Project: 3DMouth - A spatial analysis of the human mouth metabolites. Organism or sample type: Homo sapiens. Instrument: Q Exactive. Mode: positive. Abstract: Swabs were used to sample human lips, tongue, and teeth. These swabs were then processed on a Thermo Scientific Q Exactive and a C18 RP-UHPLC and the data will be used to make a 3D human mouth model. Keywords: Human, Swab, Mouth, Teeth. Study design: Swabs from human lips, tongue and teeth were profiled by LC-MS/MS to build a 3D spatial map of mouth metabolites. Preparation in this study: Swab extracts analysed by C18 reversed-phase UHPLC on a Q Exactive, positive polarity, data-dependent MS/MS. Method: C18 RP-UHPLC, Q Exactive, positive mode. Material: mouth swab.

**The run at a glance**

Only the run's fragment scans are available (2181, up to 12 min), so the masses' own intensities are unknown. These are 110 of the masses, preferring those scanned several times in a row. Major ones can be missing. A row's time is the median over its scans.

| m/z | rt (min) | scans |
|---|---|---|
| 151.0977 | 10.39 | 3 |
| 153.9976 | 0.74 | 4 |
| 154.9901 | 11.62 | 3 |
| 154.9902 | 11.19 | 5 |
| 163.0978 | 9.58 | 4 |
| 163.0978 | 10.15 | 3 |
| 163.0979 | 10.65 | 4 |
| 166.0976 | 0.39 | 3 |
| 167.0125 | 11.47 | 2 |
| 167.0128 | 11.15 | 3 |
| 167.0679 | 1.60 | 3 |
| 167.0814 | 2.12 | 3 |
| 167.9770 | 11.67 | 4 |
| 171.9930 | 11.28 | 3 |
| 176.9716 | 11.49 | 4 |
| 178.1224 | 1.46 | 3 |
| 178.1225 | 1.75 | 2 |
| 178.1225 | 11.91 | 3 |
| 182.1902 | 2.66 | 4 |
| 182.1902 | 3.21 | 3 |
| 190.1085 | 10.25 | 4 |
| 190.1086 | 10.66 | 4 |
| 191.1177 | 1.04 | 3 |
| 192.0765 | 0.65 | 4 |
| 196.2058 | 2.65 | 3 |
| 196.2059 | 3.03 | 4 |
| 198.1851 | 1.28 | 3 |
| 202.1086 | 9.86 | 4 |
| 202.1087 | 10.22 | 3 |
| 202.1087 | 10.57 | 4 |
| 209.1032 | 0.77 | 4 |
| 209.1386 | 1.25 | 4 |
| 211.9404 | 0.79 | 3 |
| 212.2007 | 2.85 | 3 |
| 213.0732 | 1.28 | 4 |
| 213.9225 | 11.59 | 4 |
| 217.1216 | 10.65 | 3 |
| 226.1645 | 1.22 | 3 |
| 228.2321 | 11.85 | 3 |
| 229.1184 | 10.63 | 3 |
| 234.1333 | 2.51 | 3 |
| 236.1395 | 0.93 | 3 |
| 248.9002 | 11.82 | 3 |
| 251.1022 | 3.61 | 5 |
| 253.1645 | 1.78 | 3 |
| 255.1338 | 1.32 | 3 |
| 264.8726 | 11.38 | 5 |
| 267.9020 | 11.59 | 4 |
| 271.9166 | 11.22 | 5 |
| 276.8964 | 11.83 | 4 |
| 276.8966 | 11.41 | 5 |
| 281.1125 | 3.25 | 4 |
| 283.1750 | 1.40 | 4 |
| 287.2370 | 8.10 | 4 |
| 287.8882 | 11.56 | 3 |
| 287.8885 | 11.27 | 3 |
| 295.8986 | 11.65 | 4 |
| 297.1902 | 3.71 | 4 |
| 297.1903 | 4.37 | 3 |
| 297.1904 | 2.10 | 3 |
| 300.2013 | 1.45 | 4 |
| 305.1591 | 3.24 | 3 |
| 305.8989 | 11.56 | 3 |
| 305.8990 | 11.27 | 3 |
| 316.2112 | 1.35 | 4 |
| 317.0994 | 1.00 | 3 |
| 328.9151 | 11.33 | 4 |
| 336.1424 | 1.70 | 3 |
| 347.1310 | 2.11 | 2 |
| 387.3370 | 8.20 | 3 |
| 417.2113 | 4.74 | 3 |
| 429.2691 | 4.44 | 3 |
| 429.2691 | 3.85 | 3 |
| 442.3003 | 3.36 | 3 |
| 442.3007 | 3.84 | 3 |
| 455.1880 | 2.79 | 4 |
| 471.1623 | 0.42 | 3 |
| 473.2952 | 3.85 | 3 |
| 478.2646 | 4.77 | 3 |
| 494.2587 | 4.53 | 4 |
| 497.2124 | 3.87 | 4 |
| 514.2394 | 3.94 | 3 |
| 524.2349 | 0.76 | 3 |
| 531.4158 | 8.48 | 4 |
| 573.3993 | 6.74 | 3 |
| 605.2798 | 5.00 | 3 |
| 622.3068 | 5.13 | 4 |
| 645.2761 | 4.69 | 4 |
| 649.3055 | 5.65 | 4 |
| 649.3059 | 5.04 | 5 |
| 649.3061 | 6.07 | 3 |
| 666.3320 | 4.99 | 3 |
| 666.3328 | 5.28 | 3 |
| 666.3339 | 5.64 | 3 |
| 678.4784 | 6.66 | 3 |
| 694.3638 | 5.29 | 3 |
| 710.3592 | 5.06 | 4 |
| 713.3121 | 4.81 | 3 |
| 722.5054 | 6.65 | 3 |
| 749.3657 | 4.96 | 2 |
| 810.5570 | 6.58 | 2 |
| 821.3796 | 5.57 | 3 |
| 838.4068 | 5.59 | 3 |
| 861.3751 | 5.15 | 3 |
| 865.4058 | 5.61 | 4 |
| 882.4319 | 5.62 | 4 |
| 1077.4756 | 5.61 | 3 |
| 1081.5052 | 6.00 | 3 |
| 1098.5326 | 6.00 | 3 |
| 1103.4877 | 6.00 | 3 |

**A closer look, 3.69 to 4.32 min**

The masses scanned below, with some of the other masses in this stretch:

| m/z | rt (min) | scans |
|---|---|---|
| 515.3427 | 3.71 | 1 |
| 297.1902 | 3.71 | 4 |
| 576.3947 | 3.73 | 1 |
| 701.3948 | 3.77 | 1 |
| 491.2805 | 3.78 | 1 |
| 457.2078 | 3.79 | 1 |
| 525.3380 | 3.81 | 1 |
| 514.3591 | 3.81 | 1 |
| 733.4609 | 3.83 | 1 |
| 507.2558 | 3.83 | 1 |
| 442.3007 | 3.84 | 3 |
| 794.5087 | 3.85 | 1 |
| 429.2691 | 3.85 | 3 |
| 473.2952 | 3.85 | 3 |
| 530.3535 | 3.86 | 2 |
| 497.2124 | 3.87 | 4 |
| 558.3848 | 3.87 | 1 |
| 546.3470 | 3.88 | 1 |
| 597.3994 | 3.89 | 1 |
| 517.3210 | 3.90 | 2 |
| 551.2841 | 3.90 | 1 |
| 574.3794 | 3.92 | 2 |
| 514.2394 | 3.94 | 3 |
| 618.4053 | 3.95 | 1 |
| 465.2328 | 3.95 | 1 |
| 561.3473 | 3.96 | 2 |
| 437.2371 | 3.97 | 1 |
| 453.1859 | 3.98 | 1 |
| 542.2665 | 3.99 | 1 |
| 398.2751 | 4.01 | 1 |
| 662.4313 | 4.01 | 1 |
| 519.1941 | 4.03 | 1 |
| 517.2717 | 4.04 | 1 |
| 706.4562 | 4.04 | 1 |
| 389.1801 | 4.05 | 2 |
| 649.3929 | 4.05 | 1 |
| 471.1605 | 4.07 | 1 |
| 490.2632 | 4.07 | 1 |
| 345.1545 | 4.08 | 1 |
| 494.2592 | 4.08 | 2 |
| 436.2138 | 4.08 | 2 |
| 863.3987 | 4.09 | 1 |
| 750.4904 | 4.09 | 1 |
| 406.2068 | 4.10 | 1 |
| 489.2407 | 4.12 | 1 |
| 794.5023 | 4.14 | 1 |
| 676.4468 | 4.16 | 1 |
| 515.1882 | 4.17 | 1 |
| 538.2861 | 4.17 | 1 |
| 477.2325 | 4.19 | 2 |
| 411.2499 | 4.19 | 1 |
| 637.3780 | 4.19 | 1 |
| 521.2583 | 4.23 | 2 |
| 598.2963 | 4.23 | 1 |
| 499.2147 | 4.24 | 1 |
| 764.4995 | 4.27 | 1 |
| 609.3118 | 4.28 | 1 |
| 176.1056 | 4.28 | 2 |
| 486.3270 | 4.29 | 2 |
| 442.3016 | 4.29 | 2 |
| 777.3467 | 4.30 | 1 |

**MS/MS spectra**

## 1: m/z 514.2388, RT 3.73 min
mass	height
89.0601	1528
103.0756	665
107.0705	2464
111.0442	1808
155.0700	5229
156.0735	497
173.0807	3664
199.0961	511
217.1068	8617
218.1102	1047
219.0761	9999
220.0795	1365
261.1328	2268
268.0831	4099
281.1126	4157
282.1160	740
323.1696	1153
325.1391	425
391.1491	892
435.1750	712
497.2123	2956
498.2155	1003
Precursor loses NH3 to 497.2123. Best ion formula, uncertain: C23H36N3O10+.

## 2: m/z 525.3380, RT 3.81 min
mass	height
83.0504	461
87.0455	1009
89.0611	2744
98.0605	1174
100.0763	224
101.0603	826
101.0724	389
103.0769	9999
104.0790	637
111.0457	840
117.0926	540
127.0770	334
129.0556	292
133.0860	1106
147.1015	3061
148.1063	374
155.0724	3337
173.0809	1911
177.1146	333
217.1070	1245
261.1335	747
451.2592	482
Fragments with one fitting formula: 101.0603 C5H9O2+, 98.0605 C5H8NO+.

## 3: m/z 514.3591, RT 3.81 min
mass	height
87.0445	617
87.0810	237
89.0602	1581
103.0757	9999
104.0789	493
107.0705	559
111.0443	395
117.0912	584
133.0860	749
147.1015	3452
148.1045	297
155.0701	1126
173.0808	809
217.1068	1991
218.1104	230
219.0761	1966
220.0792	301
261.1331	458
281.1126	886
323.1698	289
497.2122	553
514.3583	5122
Best ion formula, uncertain: C24H52NO10+. Another ion of the same compound would help confirm this.

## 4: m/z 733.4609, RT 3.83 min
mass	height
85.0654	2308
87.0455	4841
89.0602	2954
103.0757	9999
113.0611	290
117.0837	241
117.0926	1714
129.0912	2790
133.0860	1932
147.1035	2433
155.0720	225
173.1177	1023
Best ion formula, uncertain: C34H69O16+.
Structure candidates for C34H68O16 [M+H]+, most likely first:
- C=CCOCCOCCOCCOCCOCCOCCOCCOCCOCCOCCOCCOCCOCCOCCOCCOC (31%)
- COCCOCCOCCOCCOCCOCCOCCOCCOCCOCCOCCOCCOCCOCCOC1CCCCO1 (in silico) (3%)
- other (66%)

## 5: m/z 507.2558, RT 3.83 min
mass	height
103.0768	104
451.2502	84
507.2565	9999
Best ion formula, uncertain: C22H44KO10+. Another ion of the same compound would help confirm this.

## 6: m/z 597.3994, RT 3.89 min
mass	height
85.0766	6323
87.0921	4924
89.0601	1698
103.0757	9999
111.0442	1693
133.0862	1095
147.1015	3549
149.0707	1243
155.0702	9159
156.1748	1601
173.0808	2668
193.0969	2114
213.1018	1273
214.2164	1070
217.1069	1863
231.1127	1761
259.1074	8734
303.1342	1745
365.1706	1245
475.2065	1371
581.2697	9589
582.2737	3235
Fragments with one fitting formula: 111.0442 C6H7O2+, 103.0757 C5H11O2+, 89.0601 C4H9O2+, 87.0921 C4H11N2+, 85.0766 C4H9N2+. Commonly read as 89.0601 (polyethylene glycol unit), though other structures fit.

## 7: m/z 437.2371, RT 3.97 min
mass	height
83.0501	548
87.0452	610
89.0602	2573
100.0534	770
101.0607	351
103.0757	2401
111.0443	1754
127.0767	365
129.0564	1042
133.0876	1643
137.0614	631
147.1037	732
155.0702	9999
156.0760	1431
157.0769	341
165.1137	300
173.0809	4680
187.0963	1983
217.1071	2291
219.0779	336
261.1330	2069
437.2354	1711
C20H37O10+; most likely C20H36O10 as [M+H]+. No structure assigned.
Structure candidates for C20H36O10 [M+H]+, most likely first:
- O=C1CCCCC(=O)OCCOCCOCCOCCOCCOCCOCCO1 (in silico) (14%)
- other (86%)

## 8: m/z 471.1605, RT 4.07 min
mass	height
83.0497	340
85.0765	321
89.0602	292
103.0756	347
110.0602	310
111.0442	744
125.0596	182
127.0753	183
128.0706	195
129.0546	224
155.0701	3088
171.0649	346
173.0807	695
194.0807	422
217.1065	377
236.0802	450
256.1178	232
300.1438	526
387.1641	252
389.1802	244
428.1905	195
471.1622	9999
Fragments with one fitting formula: 111.0442 C6H7O2+, 110.0602 C6H8NO+, 103.0756 C5H11O2+, 85.0765 C4H9N2+, 83.0497 C5H7O+. Tentative formulas, best first: C20H27N2O11+, score 0.60.

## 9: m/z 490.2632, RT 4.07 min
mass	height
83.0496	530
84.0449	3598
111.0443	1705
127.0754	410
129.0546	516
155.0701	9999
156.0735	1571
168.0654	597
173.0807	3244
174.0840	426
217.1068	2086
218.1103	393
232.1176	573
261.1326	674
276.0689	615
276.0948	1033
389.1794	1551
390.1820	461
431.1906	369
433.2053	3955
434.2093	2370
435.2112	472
Fragments with one fitting formula: 111.0443 C6H7O2+, 84.0449 C4H6NO+, 83.0496 C5H7O+. Commonly read as 84.0449 (glutamate or glutamine fragment), though other structures fit.

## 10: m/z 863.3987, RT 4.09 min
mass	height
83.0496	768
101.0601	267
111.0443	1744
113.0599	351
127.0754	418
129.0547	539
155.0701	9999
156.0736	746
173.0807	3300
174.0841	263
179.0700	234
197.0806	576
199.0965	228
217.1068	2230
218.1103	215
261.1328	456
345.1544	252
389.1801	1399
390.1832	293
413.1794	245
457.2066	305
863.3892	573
Fragments with one fitting formula: 129.0547 C6H9O3+, 111.0443 C6H7O2+, 83.0496 C5H7O+.

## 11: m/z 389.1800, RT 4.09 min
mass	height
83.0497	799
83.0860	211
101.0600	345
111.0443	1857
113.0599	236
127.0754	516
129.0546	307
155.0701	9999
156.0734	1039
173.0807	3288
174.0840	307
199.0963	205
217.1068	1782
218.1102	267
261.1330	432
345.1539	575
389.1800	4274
Best ion formula, uncertain: C18H29O9+. May be an in-source fragment.

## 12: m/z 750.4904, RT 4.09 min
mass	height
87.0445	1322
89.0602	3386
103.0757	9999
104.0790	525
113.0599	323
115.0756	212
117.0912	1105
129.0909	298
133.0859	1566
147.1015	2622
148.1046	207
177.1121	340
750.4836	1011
Fragments with one fitting formula: 117.0912 C6H13O2+, 103.0757 C5H11O2+, 89.0602 C4H9O2+, 87.0445 C4H7O2+. Commonly read as 89.0602 (polyethylene glycol unit), though other structures fit.

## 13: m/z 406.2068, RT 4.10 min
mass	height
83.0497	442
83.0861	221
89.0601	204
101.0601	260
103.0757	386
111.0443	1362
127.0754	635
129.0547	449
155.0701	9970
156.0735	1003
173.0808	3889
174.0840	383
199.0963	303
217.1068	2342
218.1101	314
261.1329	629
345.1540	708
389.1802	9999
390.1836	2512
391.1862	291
Precursor loses NH3 to 389.1802. [M+NH4]+ of C18H28O9; a weak lead is 1,4,7,14,17-pentaoxacyclotricosane-8,13,18,23-tetrone, O=C1CCCCC(=O)OCCOC(=O)CCCCC(=O)OCCOCCO1 or something close to it. Likely class: Carboxylic acids and derivatives.
Structure candidates for C18H28O9 [M+NH4]+, most likely first:
- 1,4,7,14,17-pentaoxacyclotricosane-8,13,18,23-tetrone, O=C1CCCCC(=O)OCCOC(=O)CCCCC(=O)OCCOCCO1 (38%)
- other (62%)

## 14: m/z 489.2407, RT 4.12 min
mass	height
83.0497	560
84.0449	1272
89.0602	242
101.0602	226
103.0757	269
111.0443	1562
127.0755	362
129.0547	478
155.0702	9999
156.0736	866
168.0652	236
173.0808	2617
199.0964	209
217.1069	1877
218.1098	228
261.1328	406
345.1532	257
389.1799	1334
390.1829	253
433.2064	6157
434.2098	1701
Fragments with one fitting formula: 111.0443 C6H7O2+, 84.0449 C4H6NO+, 83.0497 C5H7O+. Tentative formulas, best first: C20H38N2NaO10+, score 0.14.

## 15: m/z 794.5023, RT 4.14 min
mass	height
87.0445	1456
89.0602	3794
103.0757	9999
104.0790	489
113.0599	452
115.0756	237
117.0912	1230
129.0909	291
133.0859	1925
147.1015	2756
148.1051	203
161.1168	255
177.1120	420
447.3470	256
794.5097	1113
Fragments with one fitting formula: 117.0912 C6H13O2+, 103.0757 C5H11O2+, 89.0602 C4H9O2+, 87.0445 C4H7O2+. Commonly read as 89.0602 (polyethylene glycol unit), though other structures fit.

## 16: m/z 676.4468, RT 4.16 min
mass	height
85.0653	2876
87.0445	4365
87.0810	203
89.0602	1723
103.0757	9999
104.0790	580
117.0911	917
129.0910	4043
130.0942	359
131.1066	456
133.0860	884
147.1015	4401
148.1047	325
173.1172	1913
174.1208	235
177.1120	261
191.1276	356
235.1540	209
C31H66NO14+; most likely C31H62O14 as [M+NH4]+. No structure assigned.

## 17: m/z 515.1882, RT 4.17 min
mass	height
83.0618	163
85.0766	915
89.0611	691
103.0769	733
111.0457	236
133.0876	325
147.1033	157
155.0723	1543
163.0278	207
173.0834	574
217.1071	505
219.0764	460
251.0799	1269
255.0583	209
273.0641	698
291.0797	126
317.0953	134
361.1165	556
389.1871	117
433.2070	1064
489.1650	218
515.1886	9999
Best ion formula, uncertain: C22H36KO11+. Another ion of the same compound would help confirm this.

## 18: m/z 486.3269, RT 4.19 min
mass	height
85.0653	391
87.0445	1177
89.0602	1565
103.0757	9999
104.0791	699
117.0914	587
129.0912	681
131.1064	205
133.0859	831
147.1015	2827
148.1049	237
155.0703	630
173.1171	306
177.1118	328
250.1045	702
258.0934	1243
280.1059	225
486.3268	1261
Tentatively C=CCOCCOCCOCCOCCOCCOCCOCCOCCOCCOC (C22H44O10, [M+NH4]+). Likely class: Organooxygen compounds.
Structure candidates for C22H44O10 [M+NH4]+, most likely first:
- C=CCOCCOCCOCCOCCOCCOCCOCCOCCOCCOC (59%)
- other (41%)

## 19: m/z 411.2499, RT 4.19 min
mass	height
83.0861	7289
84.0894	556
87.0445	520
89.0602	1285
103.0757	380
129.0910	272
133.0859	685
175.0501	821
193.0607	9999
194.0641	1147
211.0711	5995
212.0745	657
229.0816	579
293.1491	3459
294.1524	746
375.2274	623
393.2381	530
Fragments with one fitting formula: 89.0602 C4H9O2+, 87.0445 C4H7O2+, 83.0861 C6H11+. Tentative formulas, best first: C21H35N2O6+, score 0.44.

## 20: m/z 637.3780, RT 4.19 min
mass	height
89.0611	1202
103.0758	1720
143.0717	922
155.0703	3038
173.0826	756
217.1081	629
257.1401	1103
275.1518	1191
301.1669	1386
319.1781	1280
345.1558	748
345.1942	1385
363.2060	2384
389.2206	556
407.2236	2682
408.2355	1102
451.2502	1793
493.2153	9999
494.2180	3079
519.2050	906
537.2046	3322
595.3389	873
Best ion formula, uncertain: C29H58NaO13+. Another ion of the same compound would help confirm this.

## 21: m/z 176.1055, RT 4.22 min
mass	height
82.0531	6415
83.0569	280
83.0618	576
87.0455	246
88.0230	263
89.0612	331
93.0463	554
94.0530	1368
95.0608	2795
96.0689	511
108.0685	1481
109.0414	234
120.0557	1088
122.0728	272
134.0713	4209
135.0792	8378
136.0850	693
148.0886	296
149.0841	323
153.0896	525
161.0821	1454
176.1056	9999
Fragments with one fitting formula: 134.0713 C7H8N3+, 120.0557 C6H6N3+.

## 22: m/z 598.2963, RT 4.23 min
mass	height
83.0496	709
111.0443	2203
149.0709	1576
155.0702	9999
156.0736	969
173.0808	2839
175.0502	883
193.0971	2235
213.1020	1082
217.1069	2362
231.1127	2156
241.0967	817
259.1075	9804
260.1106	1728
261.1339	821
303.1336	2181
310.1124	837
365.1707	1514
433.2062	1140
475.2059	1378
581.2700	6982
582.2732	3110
Precursor loses NH3 to 581.2700. Best ion formula, uncertain: C28H44N3O11+.

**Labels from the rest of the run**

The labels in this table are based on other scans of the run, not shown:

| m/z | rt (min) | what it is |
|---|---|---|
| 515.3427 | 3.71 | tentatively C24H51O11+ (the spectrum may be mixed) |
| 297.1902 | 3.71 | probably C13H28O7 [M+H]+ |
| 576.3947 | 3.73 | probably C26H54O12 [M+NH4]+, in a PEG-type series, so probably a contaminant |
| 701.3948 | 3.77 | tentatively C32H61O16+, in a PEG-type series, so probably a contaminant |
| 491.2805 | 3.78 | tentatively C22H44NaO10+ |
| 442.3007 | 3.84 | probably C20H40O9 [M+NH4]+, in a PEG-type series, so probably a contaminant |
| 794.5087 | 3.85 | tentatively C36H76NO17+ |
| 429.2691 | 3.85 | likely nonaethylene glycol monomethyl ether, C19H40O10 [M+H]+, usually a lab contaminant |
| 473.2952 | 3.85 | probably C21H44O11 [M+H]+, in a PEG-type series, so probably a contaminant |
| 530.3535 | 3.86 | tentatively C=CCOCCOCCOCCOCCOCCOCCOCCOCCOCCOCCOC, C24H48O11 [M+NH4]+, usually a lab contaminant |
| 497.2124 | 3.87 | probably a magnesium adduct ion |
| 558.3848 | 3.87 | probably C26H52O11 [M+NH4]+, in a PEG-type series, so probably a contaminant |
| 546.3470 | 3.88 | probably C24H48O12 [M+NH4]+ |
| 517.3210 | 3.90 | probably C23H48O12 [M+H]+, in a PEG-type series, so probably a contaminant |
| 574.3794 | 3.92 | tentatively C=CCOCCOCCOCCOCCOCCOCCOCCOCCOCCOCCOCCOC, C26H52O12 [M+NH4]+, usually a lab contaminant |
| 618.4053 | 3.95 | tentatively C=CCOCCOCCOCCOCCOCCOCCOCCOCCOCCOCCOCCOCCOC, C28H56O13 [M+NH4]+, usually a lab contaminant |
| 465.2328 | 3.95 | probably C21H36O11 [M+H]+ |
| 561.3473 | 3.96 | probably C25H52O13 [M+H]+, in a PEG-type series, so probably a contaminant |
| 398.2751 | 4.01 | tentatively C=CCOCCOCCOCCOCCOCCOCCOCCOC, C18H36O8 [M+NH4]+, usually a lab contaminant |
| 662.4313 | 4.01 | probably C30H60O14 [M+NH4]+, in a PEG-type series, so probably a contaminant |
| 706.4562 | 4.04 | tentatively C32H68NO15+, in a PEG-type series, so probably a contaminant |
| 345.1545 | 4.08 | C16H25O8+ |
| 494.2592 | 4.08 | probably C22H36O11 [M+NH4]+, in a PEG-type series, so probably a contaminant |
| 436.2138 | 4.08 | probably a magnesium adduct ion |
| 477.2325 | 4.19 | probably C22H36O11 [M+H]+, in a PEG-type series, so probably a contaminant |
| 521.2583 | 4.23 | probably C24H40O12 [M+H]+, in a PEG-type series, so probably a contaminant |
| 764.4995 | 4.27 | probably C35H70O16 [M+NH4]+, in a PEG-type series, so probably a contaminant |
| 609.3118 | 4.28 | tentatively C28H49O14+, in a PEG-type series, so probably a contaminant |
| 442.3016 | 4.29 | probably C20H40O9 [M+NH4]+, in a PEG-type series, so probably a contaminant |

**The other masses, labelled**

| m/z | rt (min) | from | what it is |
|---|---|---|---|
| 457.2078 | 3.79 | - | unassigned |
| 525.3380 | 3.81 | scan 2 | unassigned |
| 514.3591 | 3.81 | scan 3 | tentatively C24H52NO10+, in a PEG-type series, so probably a contaminant |
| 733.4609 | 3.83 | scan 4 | tentatively C34H69O16+ |
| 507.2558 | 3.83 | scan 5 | tentatively C22H44KO10+ |
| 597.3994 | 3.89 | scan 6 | unassigned |
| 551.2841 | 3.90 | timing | probably [M+K]+ of the molecule that gives 530.3535 (tentatively C=CCOCCOCCOCCOCCOCCOCCOCCOCCOCCOCCOC), usually a lab contaminant |
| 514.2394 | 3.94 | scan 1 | tentatively C23H36N3O10+ |
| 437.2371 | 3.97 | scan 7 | probably C20H36O10 [M+H]+ |
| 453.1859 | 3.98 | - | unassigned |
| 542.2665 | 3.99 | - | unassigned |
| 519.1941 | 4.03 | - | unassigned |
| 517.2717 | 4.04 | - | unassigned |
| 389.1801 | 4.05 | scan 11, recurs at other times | tentatively C18H29O9+ (perhaps background, or a peak's tail) |
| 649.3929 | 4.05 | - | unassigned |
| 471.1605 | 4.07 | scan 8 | unassigned |
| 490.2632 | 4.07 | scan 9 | unassigned |
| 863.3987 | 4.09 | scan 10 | unassigned |
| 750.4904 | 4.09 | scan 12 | unassigned |
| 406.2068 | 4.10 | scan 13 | tentatively 1,4,7,14,17-pentaoxacyclotricosane-8,13,18,23-tetrone or an isomer, C18H28O9 [M+NH4]+, usually a lab contaminant |
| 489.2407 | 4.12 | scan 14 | unassigned |
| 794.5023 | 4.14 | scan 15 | unassigned |
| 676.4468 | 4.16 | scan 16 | probably C31H62O14 [M+NH4]+, in a PEG-type series, so probably a contaminant |
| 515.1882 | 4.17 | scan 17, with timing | probably [M+K]+ of the molecule that gives 477.2325 (C22H36O11), in a PEG-type series, so probably a contaminant |
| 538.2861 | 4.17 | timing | probably [M+NH4]+ of the molecule that gives 521.2583 (C24H40O12), in a PEG-type series, so probably a contaminant |
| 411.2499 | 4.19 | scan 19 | unassigned |
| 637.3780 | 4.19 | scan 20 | tentatively C29H58NaO13+ |
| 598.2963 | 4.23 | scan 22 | tentatively C28H44N3O11+ |
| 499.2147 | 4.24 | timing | probably [M+Na]+ of the molecule that gives 477.2325 (C22H36O11), in a PEG-type series, so probably a contaminant |
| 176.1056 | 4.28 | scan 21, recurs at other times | unassigned (perhaps background, or a peak's tail) |
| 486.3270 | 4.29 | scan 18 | tentatively C=CCOCCOCCOCCOCCOCCOCCOCCOCCOCCOC, C22H44O10 [M+NH4]+, usually a lab contaminant |
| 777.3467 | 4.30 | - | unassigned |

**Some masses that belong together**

- At 3.86 min, 2 masses probably come from one molecule, tentatively C=CCOCCOCCOCCOCCOCCOCCOCCOCCOCCOCCOC (C24H48O11), usually a lab contaminant: 530.3535 [M+NH4]+ and 551.2841 [M+K]+.
- At 4.19 min, 3 masses probably come from one molecule, C22H36O11, in a PEG-type series, so probably a contaminant: 477.2325 [M+H]+, 499.2147 [M+Na]+ and 515.1882 [M+K]+.
- At 4.23 min, 2 masses probably come from one molecule, C24H40O12, in a PEG-type series, so probably a contaminant: 521.2583 [M+H]+ and 538.2861 [M+NH4]+.